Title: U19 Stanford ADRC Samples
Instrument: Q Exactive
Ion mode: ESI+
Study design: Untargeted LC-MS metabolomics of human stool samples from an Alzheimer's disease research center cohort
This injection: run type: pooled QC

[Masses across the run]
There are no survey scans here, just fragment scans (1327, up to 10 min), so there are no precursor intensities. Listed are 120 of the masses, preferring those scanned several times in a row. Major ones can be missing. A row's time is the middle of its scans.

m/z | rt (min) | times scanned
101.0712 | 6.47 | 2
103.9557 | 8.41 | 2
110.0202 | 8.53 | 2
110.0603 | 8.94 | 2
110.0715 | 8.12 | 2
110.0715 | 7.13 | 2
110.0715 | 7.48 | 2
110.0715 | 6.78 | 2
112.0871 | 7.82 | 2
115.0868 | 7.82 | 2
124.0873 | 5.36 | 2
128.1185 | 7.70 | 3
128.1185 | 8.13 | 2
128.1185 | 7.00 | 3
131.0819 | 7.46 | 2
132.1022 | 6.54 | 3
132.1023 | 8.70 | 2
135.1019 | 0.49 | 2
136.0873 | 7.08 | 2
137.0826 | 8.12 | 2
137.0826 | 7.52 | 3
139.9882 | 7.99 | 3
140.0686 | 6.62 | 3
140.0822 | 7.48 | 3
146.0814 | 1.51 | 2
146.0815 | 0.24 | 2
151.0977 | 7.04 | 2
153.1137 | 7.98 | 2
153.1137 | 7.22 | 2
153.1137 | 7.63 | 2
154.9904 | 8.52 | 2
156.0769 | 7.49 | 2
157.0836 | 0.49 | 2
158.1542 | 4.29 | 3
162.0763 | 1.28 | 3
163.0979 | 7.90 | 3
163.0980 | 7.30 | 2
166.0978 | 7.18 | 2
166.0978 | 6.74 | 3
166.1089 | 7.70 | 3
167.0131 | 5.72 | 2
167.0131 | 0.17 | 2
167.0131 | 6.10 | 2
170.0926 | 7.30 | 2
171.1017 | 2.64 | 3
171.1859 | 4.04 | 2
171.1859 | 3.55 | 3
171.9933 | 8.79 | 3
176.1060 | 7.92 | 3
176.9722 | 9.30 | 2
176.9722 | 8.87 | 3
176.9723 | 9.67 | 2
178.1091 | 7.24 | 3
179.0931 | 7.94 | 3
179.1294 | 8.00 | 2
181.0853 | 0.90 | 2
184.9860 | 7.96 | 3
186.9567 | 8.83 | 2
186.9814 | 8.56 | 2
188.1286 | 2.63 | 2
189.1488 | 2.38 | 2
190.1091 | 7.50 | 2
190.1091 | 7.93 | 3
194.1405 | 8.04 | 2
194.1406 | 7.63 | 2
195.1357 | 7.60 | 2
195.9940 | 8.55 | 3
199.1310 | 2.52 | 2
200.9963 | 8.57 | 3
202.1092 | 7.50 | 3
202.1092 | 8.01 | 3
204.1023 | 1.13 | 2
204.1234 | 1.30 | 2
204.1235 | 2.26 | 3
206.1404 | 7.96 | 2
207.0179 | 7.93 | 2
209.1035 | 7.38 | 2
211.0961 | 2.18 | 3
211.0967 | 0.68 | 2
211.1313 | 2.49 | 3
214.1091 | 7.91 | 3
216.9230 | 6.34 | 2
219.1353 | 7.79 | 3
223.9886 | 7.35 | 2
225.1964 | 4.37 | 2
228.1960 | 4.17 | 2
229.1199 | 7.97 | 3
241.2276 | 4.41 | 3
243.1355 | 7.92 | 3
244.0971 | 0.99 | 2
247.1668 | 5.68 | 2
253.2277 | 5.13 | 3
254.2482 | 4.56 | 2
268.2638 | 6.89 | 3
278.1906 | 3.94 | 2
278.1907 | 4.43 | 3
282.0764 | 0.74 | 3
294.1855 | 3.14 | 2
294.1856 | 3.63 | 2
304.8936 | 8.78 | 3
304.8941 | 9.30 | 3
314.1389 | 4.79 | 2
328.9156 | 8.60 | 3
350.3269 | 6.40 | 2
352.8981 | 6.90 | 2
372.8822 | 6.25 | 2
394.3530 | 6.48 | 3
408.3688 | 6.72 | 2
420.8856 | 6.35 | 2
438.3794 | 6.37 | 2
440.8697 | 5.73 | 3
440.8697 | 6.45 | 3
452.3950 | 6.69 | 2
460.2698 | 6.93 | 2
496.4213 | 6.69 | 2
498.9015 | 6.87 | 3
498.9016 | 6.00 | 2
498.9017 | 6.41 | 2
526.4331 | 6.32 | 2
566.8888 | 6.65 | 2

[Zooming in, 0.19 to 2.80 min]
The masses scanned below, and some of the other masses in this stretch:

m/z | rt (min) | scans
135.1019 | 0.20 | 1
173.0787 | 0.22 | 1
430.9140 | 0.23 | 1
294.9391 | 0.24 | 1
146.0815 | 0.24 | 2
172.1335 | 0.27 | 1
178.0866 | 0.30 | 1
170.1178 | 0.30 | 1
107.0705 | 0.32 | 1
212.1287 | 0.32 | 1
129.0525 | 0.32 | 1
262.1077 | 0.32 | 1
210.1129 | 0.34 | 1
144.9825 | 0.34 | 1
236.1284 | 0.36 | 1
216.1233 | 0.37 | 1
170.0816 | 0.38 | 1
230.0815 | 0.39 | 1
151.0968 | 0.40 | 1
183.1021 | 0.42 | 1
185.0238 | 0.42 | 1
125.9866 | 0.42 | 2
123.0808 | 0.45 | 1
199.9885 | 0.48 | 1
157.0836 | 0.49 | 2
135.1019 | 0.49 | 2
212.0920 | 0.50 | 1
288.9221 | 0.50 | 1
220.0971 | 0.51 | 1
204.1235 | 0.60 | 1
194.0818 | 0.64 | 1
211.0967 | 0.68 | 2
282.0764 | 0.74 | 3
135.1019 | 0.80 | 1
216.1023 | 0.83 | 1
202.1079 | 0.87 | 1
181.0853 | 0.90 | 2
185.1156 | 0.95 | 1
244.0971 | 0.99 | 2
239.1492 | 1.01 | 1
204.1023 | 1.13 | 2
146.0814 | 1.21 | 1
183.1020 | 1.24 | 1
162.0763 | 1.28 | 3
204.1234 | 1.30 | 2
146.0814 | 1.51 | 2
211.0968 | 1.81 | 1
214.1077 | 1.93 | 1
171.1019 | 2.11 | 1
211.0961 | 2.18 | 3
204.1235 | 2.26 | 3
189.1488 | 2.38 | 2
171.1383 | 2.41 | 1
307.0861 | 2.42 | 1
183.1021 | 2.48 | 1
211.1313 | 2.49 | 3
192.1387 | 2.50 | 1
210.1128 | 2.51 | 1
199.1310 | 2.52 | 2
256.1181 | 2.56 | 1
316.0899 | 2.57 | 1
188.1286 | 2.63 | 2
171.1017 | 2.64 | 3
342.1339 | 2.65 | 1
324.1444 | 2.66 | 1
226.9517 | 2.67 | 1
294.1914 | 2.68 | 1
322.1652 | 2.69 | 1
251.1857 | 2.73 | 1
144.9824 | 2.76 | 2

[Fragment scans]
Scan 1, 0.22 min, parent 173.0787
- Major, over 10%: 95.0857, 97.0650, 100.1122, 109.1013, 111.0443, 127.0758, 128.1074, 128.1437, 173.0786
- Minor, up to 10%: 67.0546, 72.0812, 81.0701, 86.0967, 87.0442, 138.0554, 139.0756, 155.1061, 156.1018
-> Formula: undetermined. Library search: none.

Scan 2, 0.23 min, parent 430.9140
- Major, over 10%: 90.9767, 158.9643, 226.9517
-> Likely salt cluster ion.

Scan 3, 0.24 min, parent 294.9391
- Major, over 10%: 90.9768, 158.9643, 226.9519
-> Likely salt cluster ion.

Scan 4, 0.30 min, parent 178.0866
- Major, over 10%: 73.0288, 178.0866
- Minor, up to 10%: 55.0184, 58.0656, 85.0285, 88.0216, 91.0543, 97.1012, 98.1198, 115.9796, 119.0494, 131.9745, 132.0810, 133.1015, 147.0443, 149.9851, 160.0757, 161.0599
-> Tentative composition C10H12NO2+.
Peak assignments:
- 178.0866: C10H12NO2+ precursor
- 161.0599: C10H9O2+ (NH3 lost)
- 160.0757: C10H10NO+ (H2O lost)
- 147.0443: C9H7O2+ (CH5N lost)
- 132.0810: C9H10N+ (CH2O2 lost)
- 119.0494: C8H7O+ (C2H5NO lost)
- 91.0543: C7H7+ (C3H5NO2 lost)
- 85.0285: C4H5O2+ (C6H7N lost)
- 73.0288: C3H5O2+ (C7H7N lost)
- 58.0656: C3H8N+ (C7H4O2 lost)
- 55.0184: C3H3O+ (C7H9NO lost)

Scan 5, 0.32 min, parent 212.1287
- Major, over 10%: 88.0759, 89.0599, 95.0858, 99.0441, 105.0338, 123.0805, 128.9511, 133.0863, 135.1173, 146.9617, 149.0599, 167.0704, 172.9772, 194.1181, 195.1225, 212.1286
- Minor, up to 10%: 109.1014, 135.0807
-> The ion is C11H18NO3+.
Peak assignments:
- 212.1286: C11H18NO3+ precursor
- 194.1181: C11H16NO2+ (H2O lost)
- 167.0704: C9H11O3+ (C2H7N lost)
- 149.0599: C9H9O2+
- 135.1173: C10H15+ (CH3NO3 lost)
- 135.0807: C9H11O+ (C2H7NO2 lost)
- 123.0805: C8H11O+ (C3H7NO2 lost)
- 109.1014: C8H13+ (C3H5NO3 lost)
- 105.0338: C7H5O+
- 99.0441: C5H7O2+ (C6H11NO lost)
- 95.0858: C7H11+ (C4H7NO3 lost)

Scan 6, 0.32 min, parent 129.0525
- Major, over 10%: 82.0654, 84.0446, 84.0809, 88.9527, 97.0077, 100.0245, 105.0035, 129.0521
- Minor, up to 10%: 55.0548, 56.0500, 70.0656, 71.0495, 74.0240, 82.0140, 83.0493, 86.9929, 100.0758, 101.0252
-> Small ions: 84.0446 C4H6NO+, 74.0240 C2H4NO2+, 56.0500 C3H6N+. Formula: undetermined. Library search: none.

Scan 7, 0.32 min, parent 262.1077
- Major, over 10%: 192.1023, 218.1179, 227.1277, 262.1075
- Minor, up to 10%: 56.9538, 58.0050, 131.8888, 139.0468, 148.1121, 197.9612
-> Tentative composition C14H16NO4+.
Peak assignments:
- 262.1075: C14H16NO4+ precursor
- 218.1179: C13H16NO2+ (CO2 lost)
- 192.1023: C11H14NO2+ (C3H2O2 lost)
- 148.1121: C10H14N+ (C4H2O4 lost)
Chance of each structure for C14H15NO4 [M+H]+:
- 7-(diethylamino)-4-hydroxy-2-oxochromene-3-carbaldehyde, CCN(CC)c1ccc2c(O)c(C=O)c(=O)oc2c1 0.08
- CCOc1ccc(C=C2N=C(C)OC2=O)cc1OC 0.04
- something else 0.88

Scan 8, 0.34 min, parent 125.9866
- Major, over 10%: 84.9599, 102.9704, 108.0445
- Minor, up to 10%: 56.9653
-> Probably not a sample metabolite as such: calcium adduct ion, CaC3H4NO2+.

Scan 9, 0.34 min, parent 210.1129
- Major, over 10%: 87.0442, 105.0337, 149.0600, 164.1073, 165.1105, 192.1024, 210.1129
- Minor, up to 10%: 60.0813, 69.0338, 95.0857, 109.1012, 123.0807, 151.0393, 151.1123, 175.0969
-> Likely formula C11H15NO3 ([M+H]+, ion C11H16NO3+). This scan alone may not settle the call.
Peak assignments:
- 210.1129: C11H16NO3+ precursor
- 192.1024: C11H14NO2+ (H2O lost)
- 164.1073: C10H14NO+ (CH2O2 lost)
- 151.1123: C10H15O+ (CHNO2 lost)
- 151.0393: C8H7O3+ (C3H9N lost)
- 149.0600: C9H9O2+ (C2H7NO lost)
- 123.0807: C8H11O+ (C3H5NO2 lost)
- 109.1012: C8H13+ (C3H3NO3 lost)
- 105.0337: C7H5O+ (C4H11NO2 lost)
- 95.0857: C7H11+ (C4H5NO3 lost)
- 87.0442: C4H7O2+ (C7H9NO lost)
- 69.0338: C4H5O+ (C7H11NO2 lost)
- 60.0813: C3H10N+ (C8H6O3 lost)

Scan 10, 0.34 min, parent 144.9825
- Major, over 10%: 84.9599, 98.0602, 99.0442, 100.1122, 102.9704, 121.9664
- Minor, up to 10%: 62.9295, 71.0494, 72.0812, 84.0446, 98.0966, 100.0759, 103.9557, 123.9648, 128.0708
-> Likely inorganic or metal-containing ion. This scan alone may not settle the call.

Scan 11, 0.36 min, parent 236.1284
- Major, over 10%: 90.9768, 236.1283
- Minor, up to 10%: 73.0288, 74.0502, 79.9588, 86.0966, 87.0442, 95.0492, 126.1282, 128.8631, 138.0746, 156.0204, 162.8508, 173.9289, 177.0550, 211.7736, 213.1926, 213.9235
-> Tentative composition C13H18NO3+. This scan alone may not settle the call.

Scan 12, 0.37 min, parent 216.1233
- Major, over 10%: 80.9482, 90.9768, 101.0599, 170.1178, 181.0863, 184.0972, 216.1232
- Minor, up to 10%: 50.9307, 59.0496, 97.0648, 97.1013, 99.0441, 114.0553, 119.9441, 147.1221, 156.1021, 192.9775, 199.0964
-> Tentatively 1-(4-methoxy-4-oxobutyl)pyrrolidine-2-carboxylic acid, COC(=O)CCCN1CCCC1C(=O)O (C10H17NO4, [M+H]+). Likely class: Carboxylic acids and derivatives.
Peak assignments:
- 216.1232: C10H18NO4+ precursor
- 199.0964: C10H15O4+ (NH3 lost)
- 184.0972: C9H14NO3+ (CH4O lost)
- 181.0863: C10H13O3+ (H2O + NH3 lost)
- 170.1178: C9H16NO2+ (CH2O2 lost)
- 156.1021: C8H14NO2+ (C2H4O2 lost)
- 114.0553: C5H8NO2+ (C5H10O2 lost)
- 101.0599: C5H9O2+ (C5H9NO2 lost)
- 99.0441: C5H7O2+ (C5H11NO2 lost)
- 97.1013: C7H13+ (C3H5NO4 lost)
- 97.0648: C6H9O+ (C4H9NO3 lost)
- 59.0496: C3H7O+ (C7H11NO3 lost)
Chance of each structure for C10H17NO4 [M+H]+:
- 1-(4-methoxy-4-oxobutyl)pyrrolidine-2-carboxylic acid, COC(=O)CCCN1CCCC1C(=O)O 0.62
- something else 0.38

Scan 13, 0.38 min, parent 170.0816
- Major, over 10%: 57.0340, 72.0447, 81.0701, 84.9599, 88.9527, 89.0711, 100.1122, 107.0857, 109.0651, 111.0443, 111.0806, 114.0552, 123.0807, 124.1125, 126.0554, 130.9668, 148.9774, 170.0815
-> The ion is C8H12NO3+. This scan alone may not settle the call.
Peak assignments:
- 170.0815: C8H12NO3+ precursor
- 126.0554: C6H8NO2+ (C2H4O lost)
- 114.0552: C5H8NO2+ (C3H4O lost)
- 111.0806: C7H11O+ (CHNO2 lost)
- 111.0443: C6H7O2+ (C2H5NO lost)
- 109.0651: C7H9O+ (CH3NO2 lost)
- 81.0701: C6H9+ (C2H3NO3 lost)
- 72.0447: C3H6NO+ (C5H6O2 lost)
- 57.0340: C3H5O+ (C5H7NO2 lost)

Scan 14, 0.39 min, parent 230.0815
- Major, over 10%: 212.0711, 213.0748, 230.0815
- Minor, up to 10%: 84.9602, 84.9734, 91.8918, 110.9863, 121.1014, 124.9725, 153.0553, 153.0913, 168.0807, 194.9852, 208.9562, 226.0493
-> Likely formula C13H11NO3 ([M+H]+, ion C13H12NO3+).
Peak assignments:
- 230.0815: C13H12NO3+ precursor
- 212.0711: C13H10NO2+ (H2O lost)
- 168.0807: C12H10N+ (CH2O3 lost)
- 153.0553: C8H9O3+ (C5H3N lost)

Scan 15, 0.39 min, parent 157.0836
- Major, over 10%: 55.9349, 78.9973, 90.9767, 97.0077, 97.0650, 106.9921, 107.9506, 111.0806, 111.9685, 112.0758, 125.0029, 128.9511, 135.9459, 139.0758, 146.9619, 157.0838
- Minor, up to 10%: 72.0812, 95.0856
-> Tentative composition C6H14NaO3+. This scan alone may not settle the call. Much of the strong signal is not assigned to this ion.

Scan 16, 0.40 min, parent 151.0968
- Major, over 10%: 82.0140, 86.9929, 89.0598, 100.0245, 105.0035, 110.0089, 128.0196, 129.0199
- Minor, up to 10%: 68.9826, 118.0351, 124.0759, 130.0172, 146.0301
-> The ion is C6H15O4+. Much of the strong signal is not assigned to this ion.

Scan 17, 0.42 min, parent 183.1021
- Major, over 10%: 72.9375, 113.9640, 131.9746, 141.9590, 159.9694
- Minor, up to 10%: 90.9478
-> Likely inorganic or metal-containing ion.

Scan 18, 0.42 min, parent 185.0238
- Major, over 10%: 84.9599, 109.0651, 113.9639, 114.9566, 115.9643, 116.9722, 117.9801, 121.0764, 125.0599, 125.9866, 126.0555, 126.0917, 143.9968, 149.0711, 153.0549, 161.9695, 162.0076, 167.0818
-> Formula: undetermined. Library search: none.

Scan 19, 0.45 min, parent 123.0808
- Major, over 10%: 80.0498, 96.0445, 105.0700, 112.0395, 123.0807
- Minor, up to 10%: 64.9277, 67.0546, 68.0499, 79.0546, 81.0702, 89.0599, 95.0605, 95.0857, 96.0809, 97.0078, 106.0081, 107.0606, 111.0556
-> The ion is C8H11O+.

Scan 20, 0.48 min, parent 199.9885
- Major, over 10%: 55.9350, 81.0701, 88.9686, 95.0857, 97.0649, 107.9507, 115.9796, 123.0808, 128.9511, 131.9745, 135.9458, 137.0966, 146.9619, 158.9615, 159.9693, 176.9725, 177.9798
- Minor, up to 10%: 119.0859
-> Likely inorganic or metal-containing ion.

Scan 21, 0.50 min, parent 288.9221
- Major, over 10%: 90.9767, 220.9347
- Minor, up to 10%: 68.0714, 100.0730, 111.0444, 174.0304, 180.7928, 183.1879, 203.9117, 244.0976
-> Likely inorganic or metal-containing ion. This scan alone may not settle the call.

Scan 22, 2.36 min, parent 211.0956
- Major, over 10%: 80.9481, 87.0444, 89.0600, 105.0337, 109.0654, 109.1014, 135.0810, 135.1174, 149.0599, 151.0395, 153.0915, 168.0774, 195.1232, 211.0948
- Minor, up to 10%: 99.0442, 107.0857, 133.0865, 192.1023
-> Small ions: 168.0774 C7H10N3O2+, 153.0915 C9H13O2+, 135.1174 C10H15+, 135.0810 C9H11O+, 133.0865 C6H13O3+, 109.1014 C8H13+, 109.0654 C7H9O+, 107.0857 C8H11+, 99.0442 C5H7O2+, 89.0600 C4H9O2+, 87.0444 C4H7O2+. Formula: undetermined. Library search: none.

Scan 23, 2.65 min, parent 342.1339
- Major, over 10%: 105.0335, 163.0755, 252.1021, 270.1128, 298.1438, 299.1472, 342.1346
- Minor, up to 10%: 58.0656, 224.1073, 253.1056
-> Tentative composition C19H20NO5+.
Peak assignments:
- 342.1346: C19H20NO5+ precursor
- 298.1438: C18H20NO3+ (CO2 lost)
- 270.1128: C16H16NO3+ (C3H4O2 lost)
- 252.1021: C16H14NO2+ (C3H6O3 lost)
- 224.1073: C15H14NO+ (C4H6O4 lost)
- 163.0755: C10H11O2+ (C9H9NO3 lost)
- 105.0335: C7H5O+
- 58.0656: C3H8N+

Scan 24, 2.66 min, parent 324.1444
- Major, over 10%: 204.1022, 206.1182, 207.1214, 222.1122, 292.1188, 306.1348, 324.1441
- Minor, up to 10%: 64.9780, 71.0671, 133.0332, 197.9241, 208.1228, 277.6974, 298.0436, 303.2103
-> Tentative composition C16H22NO6+. This scan alone may not settle the call.

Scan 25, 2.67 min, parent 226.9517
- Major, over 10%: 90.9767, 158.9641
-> Likely salt cluster ion.

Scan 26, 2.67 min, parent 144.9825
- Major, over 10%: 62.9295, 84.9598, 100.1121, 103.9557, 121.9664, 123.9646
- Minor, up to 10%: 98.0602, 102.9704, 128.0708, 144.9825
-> Likely inorganic or metal-containing ion. This scan alone may not settle the call.

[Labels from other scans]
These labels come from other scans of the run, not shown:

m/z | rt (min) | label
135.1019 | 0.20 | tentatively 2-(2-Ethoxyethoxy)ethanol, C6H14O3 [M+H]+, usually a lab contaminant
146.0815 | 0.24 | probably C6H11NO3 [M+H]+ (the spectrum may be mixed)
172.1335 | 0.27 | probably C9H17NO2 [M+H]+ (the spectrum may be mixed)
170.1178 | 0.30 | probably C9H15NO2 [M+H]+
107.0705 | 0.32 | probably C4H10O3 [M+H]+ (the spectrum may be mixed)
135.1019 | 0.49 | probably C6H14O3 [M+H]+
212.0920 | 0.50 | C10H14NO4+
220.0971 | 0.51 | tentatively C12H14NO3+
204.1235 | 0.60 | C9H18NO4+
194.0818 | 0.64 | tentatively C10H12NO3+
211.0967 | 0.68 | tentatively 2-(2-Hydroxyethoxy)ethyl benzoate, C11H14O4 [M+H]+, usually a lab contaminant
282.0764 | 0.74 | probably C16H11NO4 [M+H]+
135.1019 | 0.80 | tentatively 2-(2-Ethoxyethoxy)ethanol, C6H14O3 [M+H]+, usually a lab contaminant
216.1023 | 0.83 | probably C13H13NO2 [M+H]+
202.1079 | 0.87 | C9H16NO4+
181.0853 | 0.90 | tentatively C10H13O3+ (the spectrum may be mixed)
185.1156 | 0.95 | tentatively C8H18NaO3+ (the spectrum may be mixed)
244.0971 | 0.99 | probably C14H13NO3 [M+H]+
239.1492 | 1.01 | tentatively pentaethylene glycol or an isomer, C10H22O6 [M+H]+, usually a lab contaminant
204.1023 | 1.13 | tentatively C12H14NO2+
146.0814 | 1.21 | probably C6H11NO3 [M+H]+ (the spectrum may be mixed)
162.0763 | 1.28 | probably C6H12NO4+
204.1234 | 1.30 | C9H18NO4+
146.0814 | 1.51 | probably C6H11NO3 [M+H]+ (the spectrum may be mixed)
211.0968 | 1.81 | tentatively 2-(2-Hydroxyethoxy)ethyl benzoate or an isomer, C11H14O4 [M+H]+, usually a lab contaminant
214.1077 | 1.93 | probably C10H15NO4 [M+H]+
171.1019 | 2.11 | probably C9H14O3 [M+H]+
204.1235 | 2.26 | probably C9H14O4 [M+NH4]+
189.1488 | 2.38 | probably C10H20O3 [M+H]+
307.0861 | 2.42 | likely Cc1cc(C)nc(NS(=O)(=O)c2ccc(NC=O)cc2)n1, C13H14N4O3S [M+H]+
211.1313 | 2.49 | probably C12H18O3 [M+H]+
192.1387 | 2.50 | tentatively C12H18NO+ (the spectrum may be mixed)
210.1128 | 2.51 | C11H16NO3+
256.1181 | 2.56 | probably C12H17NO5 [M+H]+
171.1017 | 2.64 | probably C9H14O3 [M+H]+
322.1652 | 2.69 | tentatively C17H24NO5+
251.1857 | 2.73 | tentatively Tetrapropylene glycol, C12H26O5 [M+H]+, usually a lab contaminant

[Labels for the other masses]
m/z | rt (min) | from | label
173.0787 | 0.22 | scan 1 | unknown
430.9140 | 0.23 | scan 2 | probably a salt cluster ion
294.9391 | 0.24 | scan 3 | probably a salt cluster ion
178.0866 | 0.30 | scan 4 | tentatively C10H12NO2+
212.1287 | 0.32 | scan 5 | C11H18NO3+
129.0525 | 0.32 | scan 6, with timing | probably [M+Na]+ of the molecule that gives 107.0705 (C4H10O3)
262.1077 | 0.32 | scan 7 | tentatively C14H16NO4+
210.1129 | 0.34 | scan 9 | probably C11H15NO3 [M+H]+
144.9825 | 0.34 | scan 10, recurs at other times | probably an inorganic or metal-containing ion (perhaps background, or a peak's tail)
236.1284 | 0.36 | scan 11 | tentatively C13H18NO3+
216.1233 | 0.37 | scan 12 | tentatively 1-(4-methoxy-4-oxobutyl)pyrrolidine-2-carboxylic acid, C10H17NO4 [M+H]+
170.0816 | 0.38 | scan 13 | probably C8H12NO3+
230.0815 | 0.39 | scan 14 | probably C13H11NO3 [M+H]+
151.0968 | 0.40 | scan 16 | probably C6H15O4+ (the spectrum may be mixed)
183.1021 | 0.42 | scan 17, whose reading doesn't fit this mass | unknown
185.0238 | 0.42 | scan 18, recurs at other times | unknown (perhaps background, or a peak's tail)
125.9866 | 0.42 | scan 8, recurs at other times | probably a calcium adduct ion (perhaps background, or a peak's tail)
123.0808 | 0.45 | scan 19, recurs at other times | probably C8H11O+ (perhaps background, or a peak's tail)
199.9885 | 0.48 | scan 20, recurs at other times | probably an inorganic or metal-containing ion (perhaps background, or a peak's tail)
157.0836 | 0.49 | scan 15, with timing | probably [M+Na]+ of the molecule that gives 135.1019 (C6H14O3)
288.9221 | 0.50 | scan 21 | probably an inorganic or metal-containing ion
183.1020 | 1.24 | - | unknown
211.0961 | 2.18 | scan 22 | unknown
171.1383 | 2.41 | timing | probably [M+H-H2O]+ of the molecule that gives 189.1488 (C10H20O3)
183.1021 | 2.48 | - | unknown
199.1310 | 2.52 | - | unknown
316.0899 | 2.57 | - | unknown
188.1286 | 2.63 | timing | probably [M+NH4]+ of the molecule that gives 171.1017 (C9H14O3)
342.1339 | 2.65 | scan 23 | tentatively C19H20NO5+
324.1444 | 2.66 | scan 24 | tentatively C16H22NO6+
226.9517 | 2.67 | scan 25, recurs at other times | probably a salt cluster ion (perhaps background, or a peak's tail)
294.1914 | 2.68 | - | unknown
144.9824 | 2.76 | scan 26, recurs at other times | probably an inorganic or metal-containing ion (perhaps background, or a peak's tail)

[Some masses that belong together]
- At 0.32 min, 2 masses probably come from one molecule, C4H10O3: 107.0705 [M+H]+ and 129.0525 [M+Na]+.
- At 0.49 min, 2 masses probably come from one molecule, C6H14O3: 135.1019 [M+H]+ and 157.0836 [M+Na]+.
- At 2.38 min, 2 masses probably come from one molecule, C10H20O3: 189.1488 [M+H]+ and 171.1383 [M+H-H2O]+.
- At 2.64 min, 2 masses probably come from one molecule, C9H14O3: 171.1017 [M+H]+ and 188.1286 [M+NH4]+.